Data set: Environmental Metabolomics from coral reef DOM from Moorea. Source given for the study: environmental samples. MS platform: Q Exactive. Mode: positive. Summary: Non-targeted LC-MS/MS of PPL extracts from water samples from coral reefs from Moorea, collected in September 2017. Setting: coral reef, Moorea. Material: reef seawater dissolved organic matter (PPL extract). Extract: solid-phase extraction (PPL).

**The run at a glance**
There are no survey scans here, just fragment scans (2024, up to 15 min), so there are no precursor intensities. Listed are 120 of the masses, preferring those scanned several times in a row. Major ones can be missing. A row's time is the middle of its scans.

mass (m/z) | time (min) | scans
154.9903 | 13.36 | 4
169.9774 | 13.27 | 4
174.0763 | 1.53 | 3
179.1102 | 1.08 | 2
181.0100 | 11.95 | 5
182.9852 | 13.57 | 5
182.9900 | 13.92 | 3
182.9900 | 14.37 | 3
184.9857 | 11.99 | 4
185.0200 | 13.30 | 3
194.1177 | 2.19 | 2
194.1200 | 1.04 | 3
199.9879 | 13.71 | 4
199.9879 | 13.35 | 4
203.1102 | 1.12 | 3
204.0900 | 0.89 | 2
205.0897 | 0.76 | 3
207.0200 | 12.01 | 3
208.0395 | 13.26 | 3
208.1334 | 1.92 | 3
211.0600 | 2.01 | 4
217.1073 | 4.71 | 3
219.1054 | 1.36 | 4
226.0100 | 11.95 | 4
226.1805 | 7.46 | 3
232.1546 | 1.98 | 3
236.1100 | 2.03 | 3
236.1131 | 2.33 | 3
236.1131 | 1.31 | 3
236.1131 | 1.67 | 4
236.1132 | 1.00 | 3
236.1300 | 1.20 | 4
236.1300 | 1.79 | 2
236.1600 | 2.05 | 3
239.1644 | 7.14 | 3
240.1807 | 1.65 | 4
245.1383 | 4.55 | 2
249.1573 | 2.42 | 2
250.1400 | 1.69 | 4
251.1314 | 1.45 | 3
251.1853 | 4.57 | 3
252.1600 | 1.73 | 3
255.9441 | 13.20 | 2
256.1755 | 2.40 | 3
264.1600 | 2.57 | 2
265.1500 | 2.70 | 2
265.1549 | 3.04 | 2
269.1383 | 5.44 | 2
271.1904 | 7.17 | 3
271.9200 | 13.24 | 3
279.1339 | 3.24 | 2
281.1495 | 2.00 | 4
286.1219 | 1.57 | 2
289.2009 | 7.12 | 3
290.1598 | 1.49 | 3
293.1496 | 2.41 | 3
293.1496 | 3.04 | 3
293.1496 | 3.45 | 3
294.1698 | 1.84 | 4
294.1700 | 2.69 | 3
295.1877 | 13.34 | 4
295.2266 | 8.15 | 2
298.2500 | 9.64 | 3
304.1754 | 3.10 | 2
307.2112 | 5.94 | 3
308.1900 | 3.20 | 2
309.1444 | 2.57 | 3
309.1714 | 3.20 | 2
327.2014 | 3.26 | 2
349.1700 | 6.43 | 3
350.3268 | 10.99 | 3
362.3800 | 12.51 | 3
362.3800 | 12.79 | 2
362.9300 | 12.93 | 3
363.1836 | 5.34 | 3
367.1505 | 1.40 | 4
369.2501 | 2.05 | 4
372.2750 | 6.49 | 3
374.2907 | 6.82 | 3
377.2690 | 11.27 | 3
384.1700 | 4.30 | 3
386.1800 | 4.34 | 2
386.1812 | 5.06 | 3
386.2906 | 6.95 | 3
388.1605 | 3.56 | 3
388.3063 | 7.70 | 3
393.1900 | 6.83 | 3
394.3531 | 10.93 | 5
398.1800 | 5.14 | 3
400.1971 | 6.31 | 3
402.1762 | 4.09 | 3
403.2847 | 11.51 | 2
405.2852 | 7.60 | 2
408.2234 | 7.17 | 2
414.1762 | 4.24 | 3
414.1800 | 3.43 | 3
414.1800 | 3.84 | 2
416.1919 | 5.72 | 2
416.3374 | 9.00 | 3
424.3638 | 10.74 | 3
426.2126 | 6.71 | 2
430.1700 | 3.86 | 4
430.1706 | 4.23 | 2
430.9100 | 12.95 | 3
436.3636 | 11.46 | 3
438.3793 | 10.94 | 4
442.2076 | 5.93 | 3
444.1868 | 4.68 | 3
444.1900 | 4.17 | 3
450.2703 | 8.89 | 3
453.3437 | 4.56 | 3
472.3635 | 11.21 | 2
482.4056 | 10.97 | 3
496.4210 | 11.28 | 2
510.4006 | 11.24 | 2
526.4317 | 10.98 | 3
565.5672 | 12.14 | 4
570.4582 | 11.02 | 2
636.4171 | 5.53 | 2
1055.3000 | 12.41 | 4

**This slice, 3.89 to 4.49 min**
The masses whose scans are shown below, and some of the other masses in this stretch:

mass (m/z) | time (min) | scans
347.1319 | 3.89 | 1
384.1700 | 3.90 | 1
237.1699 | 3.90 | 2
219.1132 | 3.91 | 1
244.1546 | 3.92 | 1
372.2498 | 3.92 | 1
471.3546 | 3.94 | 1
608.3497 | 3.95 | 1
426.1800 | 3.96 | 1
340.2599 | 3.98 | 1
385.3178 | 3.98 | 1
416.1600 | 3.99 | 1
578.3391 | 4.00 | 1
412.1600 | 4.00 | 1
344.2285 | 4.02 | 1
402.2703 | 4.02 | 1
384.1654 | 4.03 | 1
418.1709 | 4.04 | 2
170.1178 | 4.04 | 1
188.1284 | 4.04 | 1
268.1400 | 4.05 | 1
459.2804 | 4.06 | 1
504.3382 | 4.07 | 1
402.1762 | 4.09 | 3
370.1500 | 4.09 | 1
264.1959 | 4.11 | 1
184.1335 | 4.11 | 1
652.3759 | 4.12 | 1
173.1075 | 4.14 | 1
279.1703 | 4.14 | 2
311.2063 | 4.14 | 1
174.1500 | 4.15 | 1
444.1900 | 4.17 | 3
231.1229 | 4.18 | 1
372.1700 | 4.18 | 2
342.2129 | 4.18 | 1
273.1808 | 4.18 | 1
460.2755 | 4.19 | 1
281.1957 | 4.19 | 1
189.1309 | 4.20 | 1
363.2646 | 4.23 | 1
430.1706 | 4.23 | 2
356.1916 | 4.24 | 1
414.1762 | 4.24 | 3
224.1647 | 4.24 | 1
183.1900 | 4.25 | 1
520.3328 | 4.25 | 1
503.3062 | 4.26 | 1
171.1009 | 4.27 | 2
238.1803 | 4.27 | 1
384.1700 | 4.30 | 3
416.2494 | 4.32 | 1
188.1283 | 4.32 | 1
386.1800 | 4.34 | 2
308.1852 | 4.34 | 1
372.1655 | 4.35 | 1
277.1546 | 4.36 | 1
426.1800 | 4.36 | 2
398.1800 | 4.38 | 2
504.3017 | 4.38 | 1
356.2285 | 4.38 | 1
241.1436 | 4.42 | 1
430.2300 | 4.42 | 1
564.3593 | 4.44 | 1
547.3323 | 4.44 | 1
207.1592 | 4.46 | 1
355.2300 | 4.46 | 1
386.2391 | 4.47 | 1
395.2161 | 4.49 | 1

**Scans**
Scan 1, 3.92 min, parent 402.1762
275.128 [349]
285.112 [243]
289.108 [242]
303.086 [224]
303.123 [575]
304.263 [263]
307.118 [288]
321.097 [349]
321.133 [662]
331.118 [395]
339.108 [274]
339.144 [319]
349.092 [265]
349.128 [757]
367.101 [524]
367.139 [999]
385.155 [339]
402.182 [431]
Ion C18H28NO9+, likely [M+NH4]+ of C18H24O9; structure open. Confidence 0.98.
Peak formulas, by exact mass:
- m/z 367.139 C18H23O8+ (H2O + NH3 lost)
- m/z 349.128 C18H21O7+ (2 H2O + NH3 lost)
- m/z 339.144 C17H23O7+ (CH5NO2 lost)
- m/z 339.108 C16H19O8+
- m/z 331.118 C18H19O6+
- m/z 321.133 C17H21O6+
- m/z 321.097 C16H17O7+
- m/z 307.118 C16H19O6+
- m/z 303.123 C17H19O5+
- m/z 303.086 C16H15O6+
- m/z 289.108 C16H17O5+
- m/z 285.112 C17H17O4+
- m/z 275.128 C16H19O4+

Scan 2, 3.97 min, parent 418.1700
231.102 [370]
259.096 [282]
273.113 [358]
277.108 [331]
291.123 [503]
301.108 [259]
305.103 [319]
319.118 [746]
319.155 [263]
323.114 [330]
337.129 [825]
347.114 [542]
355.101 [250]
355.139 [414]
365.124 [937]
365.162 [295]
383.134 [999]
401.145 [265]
Ion C18H28NO10+, likely [M+NH4]+ of C18H24O10; structure open. Confidence 0.94.
Peak formulas, by exact mass:
- m/z 401.145 C18H25O10+ (NH3 lost)
- m/z 383.134 C18H23O9+ (H2O + NH3 lost)
- m/z 365.124 C18H21O8+ (2 H2O + NH3 lost)
- m/z 355.139 C17H23O8+ (CH5NO2 lost)
- m/z 347.114 C18H19O7+
- m/z 337.129 C17H21O7+
- m/z 323.114 C16H19O7+
- m/z 319.118 C17H19O6+
- m/z 305.103 C16H17O6+
- m/z 301.108 C17H17O5+
- m/z 291.123 C16H19O5+
- m/z 277.108 C15H17O5+
- m/z 273.113 C16H17O4+
- m/z 259.096 C15H15O4+

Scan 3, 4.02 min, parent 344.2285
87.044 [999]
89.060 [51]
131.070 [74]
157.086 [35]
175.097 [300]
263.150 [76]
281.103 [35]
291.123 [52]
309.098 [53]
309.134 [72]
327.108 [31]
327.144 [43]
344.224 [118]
Tentatively heptaethylene glycol, OCCOCCOCCOCCOCCOCCOCCO (C14H30O8, [M+NH4]+). Confidence 0.69.
Peak formulas, by exact mass:
- m/z 263.150 C12H23O6+
- m/z 175.097 C8H15O4+
- m/z 131.070 C6H11O3+
- m/z 89.060 C4H9O2+
- m/z 87.044 C4H7O2+
Structure candidates for C14H30O8 [M+NH4]+, most likely first:
- 69% heptaethylene glycol, OCCOCCOCCOCCOCCOCCOCCO
- 31% not listed

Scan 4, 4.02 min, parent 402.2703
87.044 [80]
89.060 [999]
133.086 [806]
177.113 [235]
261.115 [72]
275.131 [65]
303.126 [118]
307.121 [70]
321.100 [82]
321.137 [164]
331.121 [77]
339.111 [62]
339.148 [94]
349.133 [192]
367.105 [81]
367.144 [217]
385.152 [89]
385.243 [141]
Ion C17H40NO9+, likely [M+NH4]+ of C17H36O9; structure open. Confidence 0.97. Class: Organooxygen compounds.
Peak formulas, by exact mass:
- m/z 385.243 C17H37O9+ (NH3 lost)
- m/z 177.113 C8H17O4+
- m/z 133.086 C6H13O3+
- m/z 89.060 C4H9O2+
- m/z 87.044 C4H7O2+

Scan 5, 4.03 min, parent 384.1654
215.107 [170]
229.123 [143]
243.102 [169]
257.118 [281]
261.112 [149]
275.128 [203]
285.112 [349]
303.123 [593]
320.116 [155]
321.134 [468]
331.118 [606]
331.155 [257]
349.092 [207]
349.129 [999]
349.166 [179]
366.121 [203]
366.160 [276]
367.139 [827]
Ion C18H26NO8+, likely [M+NH4]+ of C18H22O8; structure open. Confidence 0.98.
Peak formulas, by exact mass:
- m/z 367.139 C18H23O8+ (NH3 lost)
- m/z 349.129 C18H21O7+ (H2O + NH3 lost)
- m/z 331.118 C18H19O6+ (2 H2O + NH3 lost)
- m/z 321.134 C17H21O6+ (CH5NO2 lost)
- m/z 303.123 C17H19O5+
- m/z 285.112 C17H17O4+
- m/z 275.128 C16H19O4+
- m/z 261.112 C15H17O4+
- m/z 257.118 C16H17O3+
- m/z 243.102 C15H15O3+
- m/z 229.123 C15H17O2+
- m/z 215.107 C14H15O2+

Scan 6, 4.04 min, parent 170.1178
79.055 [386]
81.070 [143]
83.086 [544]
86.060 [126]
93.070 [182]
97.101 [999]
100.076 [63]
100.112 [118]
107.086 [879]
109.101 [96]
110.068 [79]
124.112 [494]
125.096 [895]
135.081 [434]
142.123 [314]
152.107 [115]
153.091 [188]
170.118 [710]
Ion formula C9H16NO2+; adduct and structure open. Confidence 1.00.
Peak formulas, by exact mass:
- m/z 170.118 C9H16NO2+ (precursor)
- m/z 153.091 C9H13O2+ (NH3 lost)
- m/z 152.107 C9H14NO+ (H2O lost)
- m/z 142.123 C8H16NO+ (CO lost)
- m/z 135.081 C9H11O+ (H2O + NH3 lost)
- m/z 125.096 C8H13O+ (CH3NO lost)
- m/z 124.112 C8H14N+ (CH2O2 lost)
- m/z 109.101 C8H13+ (CH3NO2 lost)
- m/z 107.086 C8H11+ (CH5NO2 lost)
- m/z 100.112 C6H14N+ (C3H2O2 lost)
- m/z 100.076 C5H10NO+ (C4H6O lost)
- m/z 97.101 C7H13+ (C2H3NO2 lost)
- m/z 93.070 C7H9+ (C2H7NO2 lost)
- m/z 86.060 C4H8NO+ (C5H8O lost)
- m/z 83.086 C6H11+ (C3H5NO2 lost)
- m/z 81.070 C6H9+ (C3H7NO2 lost)
- m/z 79.055 C6H7+ (C3H9NO2 lost)

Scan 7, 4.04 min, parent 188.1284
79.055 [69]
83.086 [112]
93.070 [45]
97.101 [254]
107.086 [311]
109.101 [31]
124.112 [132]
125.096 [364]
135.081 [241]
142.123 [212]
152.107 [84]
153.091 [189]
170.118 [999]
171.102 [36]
Tentatively 9-amino-9-oxononanoic acid, NC(=O)CCCCCCCC(=O)O (C9H17NO3, [M+H]+). Confidence 0.53. Class: Fatty Acyls.
Peak formulas, by exact mass:
- m/z 170.118 C9H16NO2+ (H2O lost)
- m/z 153.091 C9H13O2+ (H2O + NH3 lost)
- m/z 152.107 C9H14NO+ (2 H2O lost)
- m/z 142.123 C8H16NO+ (CH2O2 lost)
- m/z 135.081 C9H11O+ (2 H2O + NH3 lost)
- m/z 125.096 C8H13O+ (CH5NO2 lost)
- m/z 124.112 C8H14N+ (CH2O2 + H2O lost)
- m/z 107.086 C8H11+
- m/z 97.101 C7H13+ (C2H5NO3 lost)
- m/z 93.070 C7H9+
- m/z 83.086 C6H11+
- m/z 79.055 C6H7+
Structure candidates for C9H17NO3 [M+H]+, most likely first:
- 53% 9-amino-9-oxononanoic acid, NC(=O)CCCCCCCC(=O)O
- 7% 8-amino-7-oxononanoic acid, CC(N)C(=O)CCCCCC(=O)O
- 5% 8-amino-2-methyl-8-oxooctanoic acid, CC(CCCCCC(N)=O)C(=O)O
- 35% not listed

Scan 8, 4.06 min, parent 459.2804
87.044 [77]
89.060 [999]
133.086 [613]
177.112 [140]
Ion formula C20H43O11+; adduct and structure open. Confidence 0.99. Class: Organooxygen compounds.
Peak formulas, by exact mass:
- m/z 177.112 C8H17O4+
- m/z 133.086 C6H13O3+
- m/z 89.060 C4H9O2+
- m/z 87.044 C4H7O2+

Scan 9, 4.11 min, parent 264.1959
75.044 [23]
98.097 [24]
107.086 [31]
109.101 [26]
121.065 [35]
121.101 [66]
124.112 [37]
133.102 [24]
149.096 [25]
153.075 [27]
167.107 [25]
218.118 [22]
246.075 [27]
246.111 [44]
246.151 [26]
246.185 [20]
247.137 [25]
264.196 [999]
Ion formula C16H26NO2+; adduct and structure open. Confidence 0.99.
Peak formulas, by exact mass:
- m/z 264.196 C16H26NO2+ (precursor)
- m/z 246.185 C16H24NO+ (H2O lost)
- m/z 167.107 C10H15O2+ (C6H11N lost)
- m/z 149.096 C10H13O+
- m/z 133.102 C10H13+
- m/z 124.112 C8H14N+
- m/z 121.101 C9H13+
- m/z 121.065 C8H9O+
- m/z 109.101 C8H13+
- m/z 107.086 C8H11+
- m/z 98.097 C6H12N+
- m/z 75.044 C3H7O2+

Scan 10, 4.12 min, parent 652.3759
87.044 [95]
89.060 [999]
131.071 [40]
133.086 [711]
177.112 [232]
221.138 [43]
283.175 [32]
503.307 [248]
Ion C27H58NO16+, likely [M+NH4]+ of C27H54O16; structure open. Confidence 0.96. Class: Organooxygen compounds.
Peak formulas, by exact mass:
- m/z 503.307 C22H47O12+
- m/z 221.138 C10H21O5+
- m/z 177.112 C8H17O4+
- m/z 133.086 C6H13O3+
- m/z 89.060 C4H9O2+
- m/z 87.044 C4H7O2+
Structure candidates for C27H54O16 [M+NH4]+, most likely first:
- 13% OCCOCCOCCOCCOCCOCCOCCOCCOCCOCCOCCOC1OCC(O)C(O)C1O (in silico)
- 3% OCCOCCOCCOCCOCCOCCOCCOCCOCCOCCOCCOC1OC(CO)C(O)C1O (in silico)
- 3% COC(=O)C(O)C(O)COCCOCCOCCOCCOCCOCCOCCOCCOCCOCCOCCO (in silico)
- 81% not listed

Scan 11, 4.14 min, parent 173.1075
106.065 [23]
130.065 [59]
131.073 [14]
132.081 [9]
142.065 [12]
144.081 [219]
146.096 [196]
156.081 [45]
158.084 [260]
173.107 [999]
Ion formula C11H13N2+; adduct and structure open. Confidence 1.00.
Peak formulas, by exact mass:
- m/z 173.107 C11H13N2+ (precursor)
- m/z 158.084 C10H10N2+•
- m/z 156.081 C11H10N+ (NH3 lost)
- m/z 146.096 C10H12N+ (HCN lost)
- m/z 144.081 C10H10N+ (CH3N lost)
- m/z 142.065 C10H8N+ (CH5N lost)
- m/z 130.065 C9H8N+ (C2H5N lost)
- m/z 106.065 C7H8N+ (C4H5N lost)

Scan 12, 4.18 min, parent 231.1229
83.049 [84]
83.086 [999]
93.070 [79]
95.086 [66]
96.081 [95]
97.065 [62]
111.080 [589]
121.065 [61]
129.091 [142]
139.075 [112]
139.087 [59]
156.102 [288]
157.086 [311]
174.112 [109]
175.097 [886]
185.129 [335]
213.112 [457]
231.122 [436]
Ion formula C11H19O5+; adduct and structure open. Confidence 0.99.
Peak formulas, by exact mass:
- m/z 231.122 C11H19O5+ (precursor)
- m/z 213.112 C11H17O4+ (H2O lost)
- m/z 175.097 C8H15O4+ (C3H4O lost)
- m/z 157.086 C8H13O3+ (C3H6O2 lost)
- m/z 139.075 C8H11O2+ (C3H8O3 lost)
- m/z 129.091 C7H13O2+
- m/z 121.065 C8H9O+
- m/z 111.080 C7H11O+
- m/z 97.065 C6H9O+
- m/z 95.086 C7H11+
- m/z 93.070 C7H9+
- m/z 83.086 C6H11+
- m/z 83.049 C5H7O+
Structure candidates for C11H18O5 [M+H]+, most likely first:
- 24% 8-(oxiran-2-ylmethoxy)-8-oxooctanoic acid, O=C(O)CCCCCCC(=O)OCC1CO1
- 3% O=C1CCCCCCC(=O)OC(CO)CO1 (in silico)
- 73% not listed

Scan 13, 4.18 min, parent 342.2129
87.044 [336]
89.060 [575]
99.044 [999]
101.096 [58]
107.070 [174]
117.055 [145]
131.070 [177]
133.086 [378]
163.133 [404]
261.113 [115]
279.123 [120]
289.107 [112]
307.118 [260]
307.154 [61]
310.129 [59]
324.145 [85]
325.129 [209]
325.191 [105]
Ion C14H32NO8+, likely [M+NH4]+ of C14H28O8; structure open. Confidence 0.92.
Peak formulas, by exact mass:
- m/z 163.133 C8H19O3+
- m/z 133.086 C6H13O3+
- m/z 131.070 C6H11O3+
- m/z 117.055 C5H9O3+
- m/z 107.070 C4H11O3+
- m/z 101.096 C6H13O+
- m/z 99.044 C5H7O2+
- m/z 89.060 C4H9O2+
- m/z 87.044 C4H7O2+
Structure candidates for C14H28O8 [M+NH4]+, most likely first:
- 22% COC(=O)CCOCCOCCOCCOCCOCCO
- 78% not listed

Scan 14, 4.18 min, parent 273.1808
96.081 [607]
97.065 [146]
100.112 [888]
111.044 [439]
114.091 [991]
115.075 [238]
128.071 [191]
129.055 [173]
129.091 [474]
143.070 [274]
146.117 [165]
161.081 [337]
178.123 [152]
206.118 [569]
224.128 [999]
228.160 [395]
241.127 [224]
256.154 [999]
Ion C13H25N2O4+, likely [M+H]+ of C13H24N2O4; structure open. Confidence 0.92. Class: Fatty Acyls.
Peak formulas, by exact mass:
- m/z 256.154 C13H22NO4+ (NH3 lost)
- m/z 228.160 C12H22NO3+ (CH3NO lost)
- m/z 224.128 C12H18NO3+
- m/z 206.118 C12H16NO2+
- m/z 178.123 C11H16NO+
- m/z 161.081 C7H13O4+
- m/z 146.117 C7H16NO2+
- m/z 143.070 C7H11O3+
- m/z 129.091 C7H13O2+
- m/z 129.055 C6H9O3+
- m/z 128.071 C6H10NO2+
- m/z 115.075 C6H11O2+
- m/z 114.091 C6H12NO+
- m/z 111.044 C6H7O2+
- m/z 100.112 C6H14N+
- m/z 97.065 C6H9O+
- m/z 96.081 C6H10N+
Structure candidates for C13H24N2O4 [M+H]+, most likely first:
- 19% COC(=O)CCCCCNC(=O)CCCCC(N)=O (in silico)
- 81% not listed

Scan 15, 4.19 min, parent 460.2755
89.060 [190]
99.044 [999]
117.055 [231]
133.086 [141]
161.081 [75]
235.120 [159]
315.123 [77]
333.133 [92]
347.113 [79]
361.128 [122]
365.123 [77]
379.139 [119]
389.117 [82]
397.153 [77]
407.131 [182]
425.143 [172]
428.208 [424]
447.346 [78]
Ion C19H42NO11+, likely [M+NH4]+ of C19H38O11; structure open. Confidence 0.95.
Peak formulas, by exact mass:
- m/z 235.120 C13H17NO3+•
- m/z 161.081 C7H13O4+
- m/z 133.086 C6H13O3+
- m/z 117.055 C5H9O3+
- m/z 99.044 C5H7O2+
- m/z 89.060 C4H9O2+
Structure candidates for C19H38O11 [M+NH4]+, most likely first:
- 10% O=C(O)CCOCCOCCOCCOCCOCCOCCOCCOCCO
- 90% not listed

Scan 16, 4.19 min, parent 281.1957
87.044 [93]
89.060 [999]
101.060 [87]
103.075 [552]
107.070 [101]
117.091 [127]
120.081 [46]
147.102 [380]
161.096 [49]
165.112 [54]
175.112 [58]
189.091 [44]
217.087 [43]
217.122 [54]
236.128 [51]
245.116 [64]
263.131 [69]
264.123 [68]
Ion C13H29O6+, likely [M+H]+ of C13H28O6; structure open. Confidence 0.99. Class: Organooxygen compounds.
Peak formulas, by exact mass:
- m/z 165.112 C7H17O4+
- m/z 147.102 C7H15O3+
- m/z 117.091 C6H13O2+
- m/z 107.070 C4H11O3+
- m/z 103.075 C5H11O2+
- m/z 101.060 C5H9O2+
- m/z 89.060 C4H9O2+
- m/z 87.044 C4H7O2+

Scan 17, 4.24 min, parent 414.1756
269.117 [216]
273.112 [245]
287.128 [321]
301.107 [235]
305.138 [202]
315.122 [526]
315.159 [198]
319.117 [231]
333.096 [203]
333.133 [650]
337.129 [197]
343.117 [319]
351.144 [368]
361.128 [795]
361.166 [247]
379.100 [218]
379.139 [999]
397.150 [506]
Ion C19H28NO9+, likely [M+NH4]+ of C19H24O9; structure open. Confidence 0.99.
Peak formulas, by exact mass:
- m/z 397.150 C19H25O9+ (NH3 lost)
- m/z 379.139 C19H23O8+ (H2O + NH3 lost)
- m/z 361.128 C19H21O7+ (2 H2O + NH3 lost)
- m/z 351.144 C18H23O7+ (CH5NO2 lost)
- m/z 343.117 C19H19O6+
- m/z 337.129 C17H21O7+ (C2H7NO2 lost)
- m/z 333.133 C18H21O6+
- m/z 333.096 C17H17O7+
- m/z 319.117 C17H19O6+
- m/z 315.122 C18H19O5+
- m/z 305.138 C17H21O5+
- m/z 301.107 C17H17O5+
- m/z 287.128 C17H19O4+
- m/z 273.112 C16H17O4+
- m/z 269.117 C17H17O3+

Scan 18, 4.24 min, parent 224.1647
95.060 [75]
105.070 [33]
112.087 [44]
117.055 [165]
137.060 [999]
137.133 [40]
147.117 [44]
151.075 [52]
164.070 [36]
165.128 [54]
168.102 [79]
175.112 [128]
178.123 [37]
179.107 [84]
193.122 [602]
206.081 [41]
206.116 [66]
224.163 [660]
Tentative formulas, best first: C13H22NO2+, score 0.70. Assuming C13H22NO2+: assigned product ions: 193.122 C12H17O2+, 179.107 C11H15O2+, 175.112 C12H15O+, 168.102 C9H14NO2+, 165.128 C11H17O+, 151.075 C9H11O2+, 147.117 C11H15+, 137.133 C10H17+, 137.060 C8H9O2+. Precursor loses CH5N to 193.122.

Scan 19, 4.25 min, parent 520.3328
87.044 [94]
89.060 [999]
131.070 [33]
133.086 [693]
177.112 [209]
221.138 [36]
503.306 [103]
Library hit: undecaethylene glycol; C22H46O12; [M+NH4]+; OCCOCCOCCOCCOCCOCCOCCOCCOCCOCCOCCO. Compound class: Organic oxygen compounds > Organooxygen compounds.
Peak formulas, by exact mass:
- m/z 503.306 C22H47O12+ (NH3 lost)
- m/z 221.138 C10H21O5+ (piece *CCOCCOCCOCCOCCO)
- m/z 177.112 C8H17O4+ (piece *CCOCCOCCOCCO)
- m/z 133.086 C6H13O3+ (piece *CCOCCOCCO)
- m/z 131.070 C6H11O3+
- m/z 89.060 C4H9O2+ (piece *CCOCCO)
- m/z 87.044 C4H7O2+

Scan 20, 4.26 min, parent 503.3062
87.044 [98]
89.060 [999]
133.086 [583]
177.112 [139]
Comes out with scan 19, and together they fit one molecule, C22H46O12, as [M+NH4]+ there and [M+H]+ here. Neutral formula C22H46O12 ([M+H]+); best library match undecaethylene glycol, SMILES OCCOCCOCCOCCOCCOCCOCCOCCOCCOCCOCCO. Belongs to Organooxygen compounds.
Peak formulas, by exact mass:
- m/z 177.112 C8H17O4+ (piece *CCOCCOCCOCCO)
- m/z 133.086 C6H13O3+ (piece *CCOCCOCCO)
- m/z 89.060 C4H9O2+ (piece *CCOCCO)
- m/z 87.044 C4H7O2+

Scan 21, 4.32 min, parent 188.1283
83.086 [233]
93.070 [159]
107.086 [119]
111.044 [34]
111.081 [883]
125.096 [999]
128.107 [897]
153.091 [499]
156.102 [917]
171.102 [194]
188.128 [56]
Ion formula C9H18NO3+; adduct and structure open. Confidence 1.00.
Peak formulas, by exact mass:
- m/z 188.128 C9H18NO3+ (precursor)
- m/z 171.102 C9H15O3+ (NH3 lost)
- m/z 156.102 C8H14NO2+ (CH4O lost)
- m/z 153.091 C9H13O2+ (H2O + NH3 lost)
- m/z 128.107 C7H14NO+ (C2H4O2 lost)
- m/z 125.096 C8H13O+ (CH5NO2 lost)
- m/z 111.081 C7H11O+ (C2H7NO2 lost)
- m/z 107.086 C8H11+
- m/z 93.070 C7H9+
- m/z 83.086 C6H11+

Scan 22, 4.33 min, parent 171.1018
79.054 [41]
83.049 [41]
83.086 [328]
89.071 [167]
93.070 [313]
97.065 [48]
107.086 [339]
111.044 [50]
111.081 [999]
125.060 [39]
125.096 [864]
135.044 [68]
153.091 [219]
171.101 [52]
Ion formula C9H15O3+; adduct and structure open. Confidence 1.00.
Peak formulas, by exact mass:
- m/z 171.101 C9H15O3+ (precursor)
- m/z 153.091 C9H13O2+ (H2O lost)
- m/z 125.096 C8H13O+ (CH2O2 lost)
- m/z 111.081 C7H11O+ (C2H4O2 lost)
- m/z 111.044 C6H7O2+ (C3H8O lost)
- m/z 107.086 C8H11+ (CH2O2 + H2O lost)
- m/z 97.065 C6H9O+ (C3H6O2 lost)
- m/z 93.070 C7H9+ (C2H6O3 lost)
- m/z 83.086 C6H11+ (C3H4O3 lost)
- m/z 83.049 C5H7O+ (C4H8O2 lost)
- m/z 79.054 C6H7+ (C3H8O3 lost)

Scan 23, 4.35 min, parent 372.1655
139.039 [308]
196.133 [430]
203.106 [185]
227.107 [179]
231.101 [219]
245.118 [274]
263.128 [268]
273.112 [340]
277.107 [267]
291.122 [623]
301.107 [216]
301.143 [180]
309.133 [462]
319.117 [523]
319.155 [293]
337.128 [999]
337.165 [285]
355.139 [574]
Ion formula C17H26NO8+; adduct and structure open. Confidence 1.00.
Peak formulas, by exact mass:
- m/z 355.139 C17H23O8+ (NH3 lost)
- m/z 337.128 C17H21O7+ (H2O + NH3 lost)
- m/z 319.117 C17H19O6+ (2 H2O + NH3 lost)
- m/z 309.133 C16H21O6+ (CH5NO2 lost)
- m/z 301.107 C17H17O5+
- m/z 291.122 C16H19O5+
- m/z 277.107 C15H17O5+
- m/z 273.112 C16H17O4+
- m/z 263.128 C15H19O4+
- m/z 245.118 C15H17O3+
- m/z 231.101 C14H15O3+
- m/z 227.107 C15H15O2+
- m/z 203.106 C13H15O2+
- m/z 196.133 C11H18NO2+
- m/z 139.039 C7H7O3+

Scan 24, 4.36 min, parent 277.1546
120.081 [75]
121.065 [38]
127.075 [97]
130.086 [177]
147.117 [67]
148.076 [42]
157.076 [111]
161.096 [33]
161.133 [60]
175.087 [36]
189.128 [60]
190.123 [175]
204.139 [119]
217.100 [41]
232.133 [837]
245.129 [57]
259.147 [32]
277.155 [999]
Ion C15H21N2O3+, likely [M+H]+ of C15H20N2O3; structure open. Confidence 0.86.
Peak formulas, by exact mass:
- m/z 277.155 C15H21N2O3+ (precursor)
- m/z 245.129 C14H17N2O2+ (CH4O lost)
- m/z 232.133 C14H18NO2+ (CH3NO lost)
- m/z 204.139 C13H18NO+ (C2H3NO2 lost)
- m/z 190.123 C12H16NO+ (C3H5NO2 lost)
- m/z 189.128 C13H17O+ (C2H4N2O2 lost)
- m/z 175.087 C10H11N2O+
- m/z 161.133 C12H17+
- m/z 157.076 C10H9N2+
- m/z 148.076 C9H10NO+
- m/z 147.117 C11H15+
- m/z 130.086 C6H12NO2+
- m/z 127.075 C7H11O2+
- m/z 121.065 C8H9O+
- m/z 120.081 C8H10N+

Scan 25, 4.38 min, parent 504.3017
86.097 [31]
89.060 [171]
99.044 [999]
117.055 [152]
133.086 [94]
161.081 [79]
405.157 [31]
Ion C21H46NO12+, likely [M+NH4]+ of C21H42O12; structure open. Confidence 0.93. Class: Carboxylic acids and derivatives.
Peak formulas, by exact mass:
- m/z 161.081 C7H13O4+
- m/z 133.086 C6H13O3+
- m/z 117.055 C5H9O3+
- m/z 99.044 C5H7O2+
- m/z 89.060 C4H9O2+
Structure candidates for C21H42O12 [M+NH4]+, most likely first:
- 26% O=C(O)CCOCCOCCOCCOCCOCCOCCOCCOCCOCCO
- 7% O=C(CCOCCOCCOCCOCCOCCOCCOCCOCCO)OCCO (in silico)
- 67% not listed

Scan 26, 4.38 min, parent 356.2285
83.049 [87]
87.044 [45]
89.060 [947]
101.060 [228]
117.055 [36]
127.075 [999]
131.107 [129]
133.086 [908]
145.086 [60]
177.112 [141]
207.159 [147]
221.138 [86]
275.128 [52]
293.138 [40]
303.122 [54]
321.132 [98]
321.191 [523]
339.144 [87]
Ion C15H34NO8+, likely [M+NH4]+ of C15H30O8; structure open. Confidence 0.99.
Peak formulas, by exact mass:
- m/z 321.191 C15H29O7+ (H2O + NH3 lost)
- m/z 221.138 C10H21O5+
- m/z 207.159 C10H23O4+
- m/z 177.112 C8H17O4+
- m/z 145.086 C7H13O3+
- m/z 133.086 C6H13O3+
- m/z 131.107 C7H15O2+
- m/z 127.075 C7H11O2+
- m/z 101.060 C5H9O2+
- m/z 89.060 C4H9O2+
- m/z 87.044 C4H7O2+
- m/z 83.049 C5H7O+

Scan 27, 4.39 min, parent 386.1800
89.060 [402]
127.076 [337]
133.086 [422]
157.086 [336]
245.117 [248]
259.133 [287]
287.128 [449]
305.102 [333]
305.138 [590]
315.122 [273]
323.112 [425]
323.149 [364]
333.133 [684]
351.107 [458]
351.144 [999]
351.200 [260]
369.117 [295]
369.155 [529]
Ion C18H28NO8+, likely [M+NH4]+ of C18H24O8; structure open. Confidence 0.97.
Peak formulas, by exact mass:
- m/z 369.155 C18H25O8+ (NH3 lost)
- m/z 351.144 C18H23O7+ (H2O + NH3 lost)
- m/z 333.133 C18H21O6+ (2 H2O + NH3 lost)
- m/z 323.149 C17H23O6+ (CH5NO2 lost)
- m/z 323.112 C16H19O7+
- m/z 315.122 C18H19O5+
- m/z 305.138 C17H21O5+
- m/z 305.102 C16H17O6+
- m/z 287.128 C17H19O4+
- m/z 259.133 C16H19O3+
- m/z 245.117 C15H17O3+
- m/z 157.086 C8H13O3+
- m/z 133.086 C6H13O3+
- m/z 127.076 C7H11O2+
- m/z 89.060 C4H9O2+

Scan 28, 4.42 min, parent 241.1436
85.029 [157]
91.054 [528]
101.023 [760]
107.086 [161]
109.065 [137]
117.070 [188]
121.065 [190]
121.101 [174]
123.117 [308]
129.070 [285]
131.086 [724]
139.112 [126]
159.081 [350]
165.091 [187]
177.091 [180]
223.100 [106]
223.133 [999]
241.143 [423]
Ion C13H21O4+, likely [M+H]+ of C13H20O4; structure open. Confidence 0.92.
Peak formulas, by exact mass:
- m/z 241.143 C13H21O4+ (precursor)
- m/z 223.133 C13H19O3+ (H2O lost)
- m/z 177.091 C11H13O2+
- m/z 165.091 C10H13O2+ (C3H8O2 lost)
- m/z 159.081 C11H11O+
- m/z 139.112 C9H15O+
- m/z 131.086 C10H11+
- m/z 129.070 C10H9+
- m/z 123.117 C9H15+
- m/z 121.101 C9H13+
- m/z 121.065 C8H9O+
- m/z 117.070 C9H9+
- m/z 109.065 C7H9O+
- m/z 107.086 C8H11+
- m/z 101.023 C4H5O3+
- m/z 91.054 C7H7+
- m/z 85.029 C4H5O2+

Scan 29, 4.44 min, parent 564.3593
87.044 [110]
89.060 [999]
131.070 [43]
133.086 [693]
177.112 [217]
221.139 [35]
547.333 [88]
Level 2: dodecaethylene glycol | C24H50O13 | [M+NH4]+ | OCCOCCOCCOCCOCCOCCOCCOCCOCCOCCOCCOCCO. Compound class: Organic oxygen compounds / Organooxygen compounds.
Peak formulas, by exact mass:
- m/z 547.333 C24H51O13+ (NH3 lost)
- m/z 221.139 C10H21O5+ (piece *CCOCCOCCOCCOCCO)
- m/z 177.112 C8H17O4+ (piece *CCOCCOCCOCCO)
- m/z 133.086 C6H13O3+ (piece *CCOCCOCCO)
- m/z 131.070 C6H11O3+
- m/z 89.060 C4H9O2+ (piece *CCOCCO)
- m/z 87.044 C4H7O2+

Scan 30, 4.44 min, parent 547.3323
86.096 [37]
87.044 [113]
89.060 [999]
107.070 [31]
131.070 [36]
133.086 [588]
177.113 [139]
Elutes with scan 29, and the two masses fit one molecule, C24H50O13, as [M+NH4]+ there and [M+H]+ here. [M+H]+ of C24H50O13, probably dodecaethylene glycol, OCCOCCOCCOCCOCCOCCOCCOCCOCCOCCOCCOCCO. Confidence 0.84. Class: Organooxygen compounds.
Peak formulas, by exact mass:
- m/z 177.113 C8H17O4+ (piece *CCOCCOCCOCCO)
- m/z 133.086 C6H13O3+ (piece *CCOCCOCCO)
- m/z 89.060 C4H9O2+ (piece *CCOCCO)
- m/z 87.044 C4H7O2+
Structure candidates for C24H50O13 [M+H]+, most likely first:
- 84% dodecaethylene glycol, OCCOCCOCCOCCOCCOCCOCCOCCOCCOCCOCCOCCO
- 16% not listed

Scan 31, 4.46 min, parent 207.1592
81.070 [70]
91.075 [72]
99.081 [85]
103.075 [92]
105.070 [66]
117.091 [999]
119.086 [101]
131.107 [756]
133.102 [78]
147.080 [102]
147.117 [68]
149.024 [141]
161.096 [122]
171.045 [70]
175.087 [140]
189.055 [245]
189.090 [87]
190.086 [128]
Ion C10H23O4+, likely [M+H]+ of C10H22O4; structure open. Confidence 0.94. Class: Organooxygen compounds.
Peak formulas, by exact mass:
- m/z 131.107 C7H15O2+ (C3H8O2 lost)
- m/z 119.086 C9H11+
- m/z 117.091 C6H13O2+ (C4H10O2 lost)
- m/z 105.070 C8H9+
- m/z 103.075 C5H11O2+
- m/z 99.081 C6H11O+
- m/z 91.075 C4H11O2+
- m/z 81.070 C6H9+

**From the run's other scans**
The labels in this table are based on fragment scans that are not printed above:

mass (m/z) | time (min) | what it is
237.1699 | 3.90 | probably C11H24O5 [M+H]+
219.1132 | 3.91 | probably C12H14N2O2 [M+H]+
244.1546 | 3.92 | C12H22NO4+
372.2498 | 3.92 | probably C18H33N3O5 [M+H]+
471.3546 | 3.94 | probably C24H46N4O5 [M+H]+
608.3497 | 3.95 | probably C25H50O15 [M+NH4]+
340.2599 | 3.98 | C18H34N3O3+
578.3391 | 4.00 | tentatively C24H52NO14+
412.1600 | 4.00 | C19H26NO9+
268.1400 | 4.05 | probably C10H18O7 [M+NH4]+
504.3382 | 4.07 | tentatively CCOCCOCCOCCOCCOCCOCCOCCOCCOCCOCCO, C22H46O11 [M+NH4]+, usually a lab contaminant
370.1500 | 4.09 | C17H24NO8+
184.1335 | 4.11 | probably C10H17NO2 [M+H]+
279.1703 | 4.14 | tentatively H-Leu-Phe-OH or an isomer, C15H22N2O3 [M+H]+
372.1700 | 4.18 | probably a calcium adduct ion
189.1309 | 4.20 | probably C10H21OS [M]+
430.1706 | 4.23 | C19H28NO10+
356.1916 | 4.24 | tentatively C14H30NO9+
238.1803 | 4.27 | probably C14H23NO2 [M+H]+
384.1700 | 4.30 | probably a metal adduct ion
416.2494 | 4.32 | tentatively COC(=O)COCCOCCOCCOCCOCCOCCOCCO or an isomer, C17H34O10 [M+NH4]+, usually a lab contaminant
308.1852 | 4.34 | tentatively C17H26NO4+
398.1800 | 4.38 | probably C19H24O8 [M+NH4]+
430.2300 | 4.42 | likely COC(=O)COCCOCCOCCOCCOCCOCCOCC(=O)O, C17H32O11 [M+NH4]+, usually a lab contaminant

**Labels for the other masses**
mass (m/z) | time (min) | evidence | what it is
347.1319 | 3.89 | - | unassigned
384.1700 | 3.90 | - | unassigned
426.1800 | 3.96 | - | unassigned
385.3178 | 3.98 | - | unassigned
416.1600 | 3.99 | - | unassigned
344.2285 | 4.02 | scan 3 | tentatively heptaethylene glycol, C14H30O8 [M+NH4]+, usually a lab contaminant
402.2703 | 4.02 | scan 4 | probably C17H36O9 [M+NH4]+
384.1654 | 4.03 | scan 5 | probably C18H22O8 [M+NH4]+
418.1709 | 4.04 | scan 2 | probably C18H24O10 [M+NH4]+
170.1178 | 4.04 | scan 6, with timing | probably [M+H-H2O]+ of the molecule that gives 188.1284 (tentatively 9-amino-9-oxononanoic acid)
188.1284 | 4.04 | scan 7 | tentatively 9-amino-9-oxononanoic acid, C9H17NO3 [M+H]+
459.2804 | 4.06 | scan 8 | C20H43O11+, in a PEG-type series, so probably a contaminant
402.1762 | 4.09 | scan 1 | probably C18H24O9 [M+NH4]+
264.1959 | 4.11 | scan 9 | C16H26NO2+
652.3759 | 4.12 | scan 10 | probably C27H54O16 [M+NH4]+
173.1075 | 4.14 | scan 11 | C11H13N2+
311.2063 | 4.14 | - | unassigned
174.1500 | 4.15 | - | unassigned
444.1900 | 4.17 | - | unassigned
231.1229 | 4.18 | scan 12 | C11H19O5+
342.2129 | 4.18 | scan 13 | probably C14H28O8 [M+NH4]+
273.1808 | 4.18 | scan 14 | probably C13H24N2O4 [M+H]+
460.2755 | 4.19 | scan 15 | probably C19H38O11 [M+NH4]+, in a PEG-type series, so probably a contaminant
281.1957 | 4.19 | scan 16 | probably C13H28O6 [M+H]+
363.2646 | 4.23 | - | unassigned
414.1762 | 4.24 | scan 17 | probably C19H24O9 [M+NH4]+
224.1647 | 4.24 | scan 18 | unassigned
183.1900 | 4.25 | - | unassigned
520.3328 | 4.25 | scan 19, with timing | probably [M+NH4]+ of the molecule that gives 503.3062 (putatively undecaethylene glycol), usually a lab contaminant
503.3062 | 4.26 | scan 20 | putatively undecaethylene glycol, C22H46O12 [M+H]+, usually a lab contaminant
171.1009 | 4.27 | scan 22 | C9H15O3+
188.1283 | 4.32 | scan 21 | C9H18NO3+
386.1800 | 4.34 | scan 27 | probably C18H24O8 [M+NH4]+
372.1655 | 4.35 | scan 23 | C17H26NO8+
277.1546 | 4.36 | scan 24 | probably C15H20N2O3 [M+H]+
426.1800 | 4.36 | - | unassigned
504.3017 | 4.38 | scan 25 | probably C21H42O12 [M+NH4]+, in a PEG-type series, so probably a contaminant
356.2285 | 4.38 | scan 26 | probably C15H30O8 [M+NH4]+
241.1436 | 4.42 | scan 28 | probably C13H20O4 [M+H]+
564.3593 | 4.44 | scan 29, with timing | probably [M+NH4]+ of the molecule that gives 547.3323 (likely dodecaethylene glycol), usually a lab contaminant
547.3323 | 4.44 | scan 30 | likely dodecaethylene glycol, C24H50O13 [M+H]+, usually a lab contaminant
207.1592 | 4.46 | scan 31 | probably C10H22O4 [M+H]+
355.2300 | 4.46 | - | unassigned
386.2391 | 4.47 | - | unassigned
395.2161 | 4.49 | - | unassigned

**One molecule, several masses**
- At 4.04 min, 2 masses probably come from one molecule, tentatively 9-amino-9-oxononanoic acid (C9H17NO3): 188.1284 [M+H]+ and 170.1178 [M+H-H2O]+.
- At 4.26 min, 2 masses probably come from one molecule, putatively undecaethylene glycol (C22H46O12), usually a lab contaminant: 503.3062 [M+H]+ and 520.3328 [M+NH4]+.
- At 4.44 min, 2 masses probably come from one molecule, likely dodecaethylene glycol (C24H50O13), usually a lab contaminant: 547.3323 [M+H]+ and 564.3593 [M+NH4]+.